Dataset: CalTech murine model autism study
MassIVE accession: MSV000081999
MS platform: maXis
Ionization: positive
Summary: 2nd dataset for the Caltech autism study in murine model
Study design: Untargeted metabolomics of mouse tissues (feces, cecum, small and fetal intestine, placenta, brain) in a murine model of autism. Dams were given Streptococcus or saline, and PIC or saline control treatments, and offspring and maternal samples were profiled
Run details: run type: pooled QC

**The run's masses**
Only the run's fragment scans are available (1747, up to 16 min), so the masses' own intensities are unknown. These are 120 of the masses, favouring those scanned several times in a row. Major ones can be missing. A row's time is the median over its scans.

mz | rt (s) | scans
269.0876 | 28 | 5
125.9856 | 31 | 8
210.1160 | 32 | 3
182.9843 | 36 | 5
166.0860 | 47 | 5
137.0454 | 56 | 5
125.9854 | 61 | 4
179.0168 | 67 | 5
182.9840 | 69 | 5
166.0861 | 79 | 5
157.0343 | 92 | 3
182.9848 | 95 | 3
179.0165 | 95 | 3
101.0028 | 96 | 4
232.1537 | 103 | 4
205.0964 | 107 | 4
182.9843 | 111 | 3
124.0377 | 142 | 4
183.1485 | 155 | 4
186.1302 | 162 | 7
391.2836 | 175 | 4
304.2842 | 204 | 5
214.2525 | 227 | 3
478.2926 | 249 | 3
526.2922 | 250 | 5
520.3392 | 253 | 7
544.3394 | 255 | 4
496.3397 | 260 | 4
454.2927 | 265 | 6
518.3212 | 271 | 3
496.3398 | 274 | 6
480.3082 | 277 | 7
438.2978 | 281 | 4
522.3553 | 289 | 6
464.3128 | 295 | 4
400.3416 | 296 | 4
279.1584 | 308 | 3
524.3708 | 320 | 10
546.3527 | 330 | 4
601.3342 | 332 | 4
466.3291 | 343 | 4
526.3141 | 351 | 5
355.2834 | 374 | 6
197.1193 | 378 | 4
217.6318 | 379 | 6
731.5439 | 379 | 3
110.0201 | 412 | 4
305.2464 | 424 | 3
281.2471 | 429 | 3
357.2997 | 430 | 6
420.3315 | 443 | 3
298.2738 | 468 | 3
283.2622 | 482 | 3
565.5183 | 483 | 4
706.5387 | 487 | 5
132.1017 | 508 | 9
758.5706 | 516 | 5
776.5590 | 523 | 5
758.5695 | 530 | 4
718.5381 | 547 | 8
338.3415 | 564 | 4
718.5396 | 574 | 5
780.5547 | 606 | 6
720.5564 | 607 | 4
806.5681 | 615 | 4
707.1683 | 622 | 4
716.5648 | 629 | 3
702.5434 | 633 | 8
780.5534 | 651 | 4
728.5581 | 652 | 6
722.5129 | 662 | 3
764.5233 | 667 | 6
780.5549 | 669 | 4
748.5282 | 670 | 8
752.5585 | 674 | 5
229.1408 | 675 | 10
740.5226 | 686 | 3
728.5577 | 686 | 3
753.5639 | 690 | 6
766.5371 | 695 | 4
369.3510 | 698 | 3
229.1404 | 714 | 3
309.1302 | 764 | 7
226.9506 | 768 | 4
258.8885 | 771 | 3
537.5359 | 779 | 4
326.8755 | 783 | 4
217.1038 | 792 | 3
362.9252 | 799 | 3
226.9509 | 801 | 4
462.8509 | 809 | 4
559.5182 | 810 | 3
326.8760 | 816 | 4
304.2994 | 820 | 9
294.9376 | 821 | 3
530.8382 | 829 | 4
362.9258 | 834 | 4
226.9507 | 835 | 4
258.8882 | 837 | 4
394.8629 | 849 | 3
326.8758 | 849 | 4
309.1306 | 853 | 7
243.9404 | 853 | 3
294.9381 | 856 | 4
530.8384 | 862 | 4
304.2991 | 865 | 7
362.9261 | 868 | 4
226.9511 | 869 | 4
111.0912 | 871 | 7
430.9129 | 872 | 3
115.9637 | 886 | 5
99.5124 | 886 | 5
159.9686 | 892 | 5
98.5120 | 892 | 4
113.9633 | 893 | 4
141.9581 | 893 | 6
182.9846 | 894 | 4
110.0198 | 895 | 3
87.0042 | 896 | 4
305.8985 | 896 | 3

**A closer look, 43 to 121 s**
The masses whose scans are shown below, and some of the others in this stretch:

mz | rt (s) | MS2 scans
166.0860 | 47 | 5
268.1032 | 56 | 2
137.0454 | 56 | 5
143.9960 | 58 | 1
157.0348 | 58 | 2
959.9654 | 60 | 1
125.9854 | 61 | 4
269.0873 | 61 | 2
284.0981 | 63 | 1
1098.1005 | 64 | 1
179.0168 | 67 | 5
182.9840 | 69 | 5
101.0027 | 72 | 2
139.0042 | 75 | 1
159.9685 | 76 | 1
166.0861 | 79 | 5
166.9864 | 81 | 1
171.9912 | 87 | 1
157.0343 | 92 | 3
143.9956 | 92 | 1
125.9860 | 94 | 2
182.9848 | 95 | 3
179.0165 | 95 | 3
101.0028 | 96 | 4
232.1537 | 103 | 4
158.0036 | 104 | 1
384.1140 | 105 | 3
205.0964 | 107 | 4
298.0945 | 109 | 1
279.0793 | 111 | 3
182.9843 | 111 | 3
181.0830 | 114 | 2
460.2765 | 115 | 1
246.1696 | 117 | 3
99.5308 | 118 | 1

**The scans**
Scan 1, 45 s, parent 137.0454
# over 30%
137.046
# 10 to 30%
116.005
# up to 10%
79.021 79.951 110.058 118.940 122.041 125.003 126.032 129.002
Best ion formula, uncertain: C5H5N4O+. A better scan would help confirm this.

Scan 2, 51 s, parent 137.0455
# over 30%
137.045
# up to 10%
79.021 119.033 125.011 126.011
Best ion formula, uncertain: C5H5N4O+.

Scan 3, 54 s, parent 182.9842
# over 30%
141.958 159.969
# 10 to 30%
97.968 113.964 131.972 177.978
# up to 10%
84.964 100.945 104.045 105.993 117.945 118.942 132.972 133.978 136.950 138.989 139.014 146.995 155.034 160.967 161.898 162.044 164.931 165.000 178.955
Reads as inorganic or metal-containing ion.

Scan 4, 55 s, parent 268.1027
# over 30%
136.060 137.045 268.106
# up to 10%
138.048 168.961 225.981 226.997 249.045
Tentatively Adenosine, Nc1ncnc2c1ncn2C1OC(CO)C(O)C1O (C10H13N5O4, [M+H]+).
Candidates for C10H13N5O4 [M+H]+, with the chance of each: Adenosine, Nc1ncnc2c1ncn2C1OC(CO)C(O)C1O, p=0.58; NC1(n2cnc3c(=O)[nH]cnc32)OC(CO)CC1O, p=0.03; Nc1nncc2c1ncn2C1OC(CO)C(O)C1O, p=0.03; 2-(6-aminopurin-9-yl)-5-methoxyoxolane-3,4-diol, COC1OC(n2cnc3c(N)ncnc32)C(O)C1O, p=0.03; not listed, p=0.33
Annotated peaks: 137.045 = C5H5N4O+; 268.106 = C10H14N5O4+ (precursor)

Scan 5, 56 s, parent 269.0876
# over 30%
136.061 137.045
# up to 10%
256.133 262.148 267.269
[M+H]+ of C10H12N4O5, probably Inosine, O=c1nc[nH]c2c1ncn2C1OC(CO)C(O)C1O. Likely class: Purine nucleosides.
Candidates for C10H12N4O5 [M+H]+, with the chance of each: Inosine, O=c1nc[nH]c2c1ncn2C1OC(CO)C(O)C1O, p=0.89; not listed, p=0.11
Annotated peaks: 136.061 = C4H10NO4+; 137.045 = C5H5N4O+

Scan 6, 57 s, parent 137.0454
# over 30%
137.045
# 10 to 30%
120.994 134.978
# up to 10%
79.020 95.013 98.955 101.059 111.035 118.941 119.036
Best ion formula, uncertain: C5H5N4O+.

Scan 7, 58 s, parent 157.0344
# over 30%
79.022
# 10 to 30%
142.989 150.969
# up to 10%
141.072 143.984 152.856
Ion formula C4H13O2S2+; adduct and structure open. A better scan would help confirm this.
Annotated peaks: 79.022 = C2H7OS+ (loss of C2H6OS)

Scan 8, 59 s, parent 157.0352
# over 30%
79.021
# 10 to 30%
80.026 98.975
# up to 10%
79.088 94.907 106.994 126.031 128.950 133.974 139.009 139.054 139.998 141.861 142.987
Ion formula C4H13O2S2+; adduct and structure open. A better scan would help confirm this.
Annotated peaks: 79.021 = C2H7OS+ (loss of C2H6OS)

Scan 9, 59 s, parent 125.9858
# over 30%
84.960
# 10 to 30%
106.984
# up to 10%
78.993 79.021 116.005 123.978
Likely calcium adduct ion: CaC3H4NO2+. A better scan would help confirm this.

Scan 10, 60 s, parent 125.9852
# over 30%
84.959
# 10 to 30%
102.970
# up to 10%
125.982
Likely calcium adduct ion: CaC3H4NO2+. A better scan would help confirm this.

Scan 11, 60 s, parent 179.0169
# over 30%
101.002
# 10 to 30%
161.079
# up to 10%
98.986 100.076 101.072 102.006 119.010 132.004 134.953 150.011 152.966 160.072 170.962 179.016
Best ion formula, uncertain: C4H12NaO2S2+. A better scan would help confirm this.
Annotated peaks: 101.002 = C2H6NaOS+ (loss of C2H6OS); 179.016 = C4H12NaO2S2+ (precursor)

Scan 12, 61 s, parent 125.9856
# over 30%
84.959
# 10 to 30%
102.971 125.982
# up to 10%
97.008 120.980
Likely calcium adduct ion: CaC3H4NO2+. A better scan would help confirm this.

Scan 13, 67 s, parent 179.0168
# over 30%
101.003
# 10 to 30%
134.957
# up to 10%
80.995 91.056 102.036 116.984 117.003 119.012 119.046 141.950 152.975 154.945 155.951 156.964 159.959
Best ion formula, uncertain: C4H12NaO2S2+. A better scan would help confirm this.
Annotated peaks: 101.003 = C2H6NaOS+ (loss of C2H6OS)

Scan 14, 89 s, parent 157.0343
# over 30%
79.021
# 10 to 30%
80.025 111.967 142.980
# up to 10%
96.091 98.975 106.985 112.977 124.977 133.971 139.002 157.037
Ion formula C4H13O2S2+; adduct and structure open. A better scan would help confirm this.
Annotated peaks: 79.021 = C2H7OS+ (loss of C2H6OS)

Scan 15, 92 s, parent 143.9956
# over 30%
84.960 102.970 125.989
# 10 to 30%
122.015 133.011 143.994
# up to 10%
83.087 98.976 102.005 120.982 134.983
Reads as inorganic or metal-containing ion.

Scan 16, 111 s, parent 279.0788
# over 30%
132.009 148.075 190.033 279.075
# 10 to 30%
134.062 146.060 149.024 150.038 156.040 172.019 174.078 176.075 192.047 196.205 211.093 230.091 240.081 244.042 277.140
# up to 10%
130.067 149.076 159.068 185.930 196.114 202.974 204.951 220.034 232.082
[M+H]+ of C13H14N2O3S, probably O=C(O)C1CSC(Cc2c[nH]c3ccc(O)cc23)N1.
Candidates for C13H14N2O3S [M+H]+, with the chance of each: O=C(O)C1CSC(Cc2c[nH]c3ccc(O)cc23)N1, p=0.70; not listed, p=0.30
Annotated peaks: 146.060 = C9H8NO+; 148.075 = C9H10NO+; 149.024 = C8H5O3+; 150.038 = C8H8NS+; 190.033 = C10H8NOS+ (loss of C3H7NO2); 192.047 = C10H10NOS+ (loss of C3H5NO2); 244.042 = C13H10NO2S+ (loss of H2O + NH3)

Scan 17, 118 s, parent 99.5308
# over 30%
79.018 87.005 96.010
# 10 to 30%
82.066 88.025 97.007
Not annotated.

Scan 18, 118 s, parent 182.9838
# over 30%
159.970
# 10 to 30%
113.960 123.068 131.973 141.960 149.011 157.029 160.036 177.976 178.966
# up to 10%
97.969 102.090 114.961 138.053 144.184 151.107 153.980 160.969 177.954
Reads as inorganic or metal-containing ion. A better scan would help confirm this.

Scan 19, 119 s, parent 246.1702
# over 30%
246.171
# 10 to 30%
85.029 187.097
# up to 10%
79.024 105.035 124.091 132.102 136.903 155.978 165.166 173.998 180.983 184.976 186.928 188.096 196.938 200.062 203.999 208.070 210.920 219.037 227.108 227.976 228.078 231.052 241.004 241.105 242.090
Ion formula C12H24NO4+; adduct and structure open.
Annotated peaks: 85.029 = C4H5O2+; 132.102 = C6H14NO2+; 187.097 = C9H15O4+ (loss of C3H9N); 246.171 = C12H24NO4+ (precursor)

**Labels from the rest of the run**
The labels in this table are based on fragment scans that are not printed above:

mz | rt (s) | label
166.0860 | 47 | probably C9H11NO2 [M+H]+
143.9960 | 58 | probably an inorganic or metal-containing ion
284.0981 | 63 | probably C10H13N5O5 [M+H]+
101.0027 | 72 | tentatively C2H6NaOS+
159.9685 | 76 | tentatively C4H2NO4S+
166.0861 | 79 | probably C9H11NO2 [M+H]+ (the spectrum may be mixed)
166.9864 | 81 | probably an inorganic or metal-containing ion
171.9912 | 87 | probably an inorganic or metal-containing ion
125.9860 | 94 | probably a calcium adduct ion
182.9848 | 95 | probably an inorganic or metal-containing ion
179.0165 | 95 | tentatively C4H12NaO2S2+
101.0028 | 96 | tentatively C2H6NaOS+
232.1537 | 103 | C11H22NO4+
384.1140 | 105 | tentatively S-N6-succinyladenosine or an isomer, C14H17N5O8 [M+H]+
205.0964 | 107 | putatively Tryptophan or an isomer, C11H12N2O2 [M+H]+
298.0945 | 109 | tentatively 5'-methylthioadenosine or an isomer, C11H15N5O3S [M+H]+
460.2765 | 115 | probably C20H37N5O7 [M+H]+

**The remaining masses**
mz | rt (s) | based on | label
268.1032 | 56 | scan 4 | tentatively Adenosine, C10H13N5O4 [M+H]+
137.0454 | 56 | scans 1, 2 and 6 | tentatively C5H5N4O+
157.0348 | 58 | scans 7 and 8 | probably C4H13O2S2+
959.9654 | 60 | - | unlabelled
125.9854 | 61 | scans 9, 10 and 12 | probably a calcium adduct ion
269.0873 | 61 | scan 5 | likely Inosine, C10H12N4O5 [M+H]+
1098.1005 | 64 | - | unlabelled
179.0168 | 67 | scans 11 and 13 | tentatively C4H12NaO2S2+
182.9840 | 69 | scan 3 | probably an inorganic or metal-containing ion
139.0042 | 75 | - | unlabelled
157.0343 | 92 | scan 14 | probably C4H13O2S2+
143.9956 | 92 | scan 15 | probably an inorganic or metal-containing ion
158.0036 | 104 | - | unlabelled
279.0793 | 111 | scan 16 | likely O=C(O)C1CSC(Cc2c[nH]c3ccc(O)cc23)N1, C13H14N2O3S [M+H]+
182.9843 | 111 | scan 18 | probably an inorganic or metal-containing ion
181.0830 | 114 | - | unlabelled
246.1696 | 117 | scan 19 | C12H24NO4+
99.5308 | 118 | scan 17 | unlabelled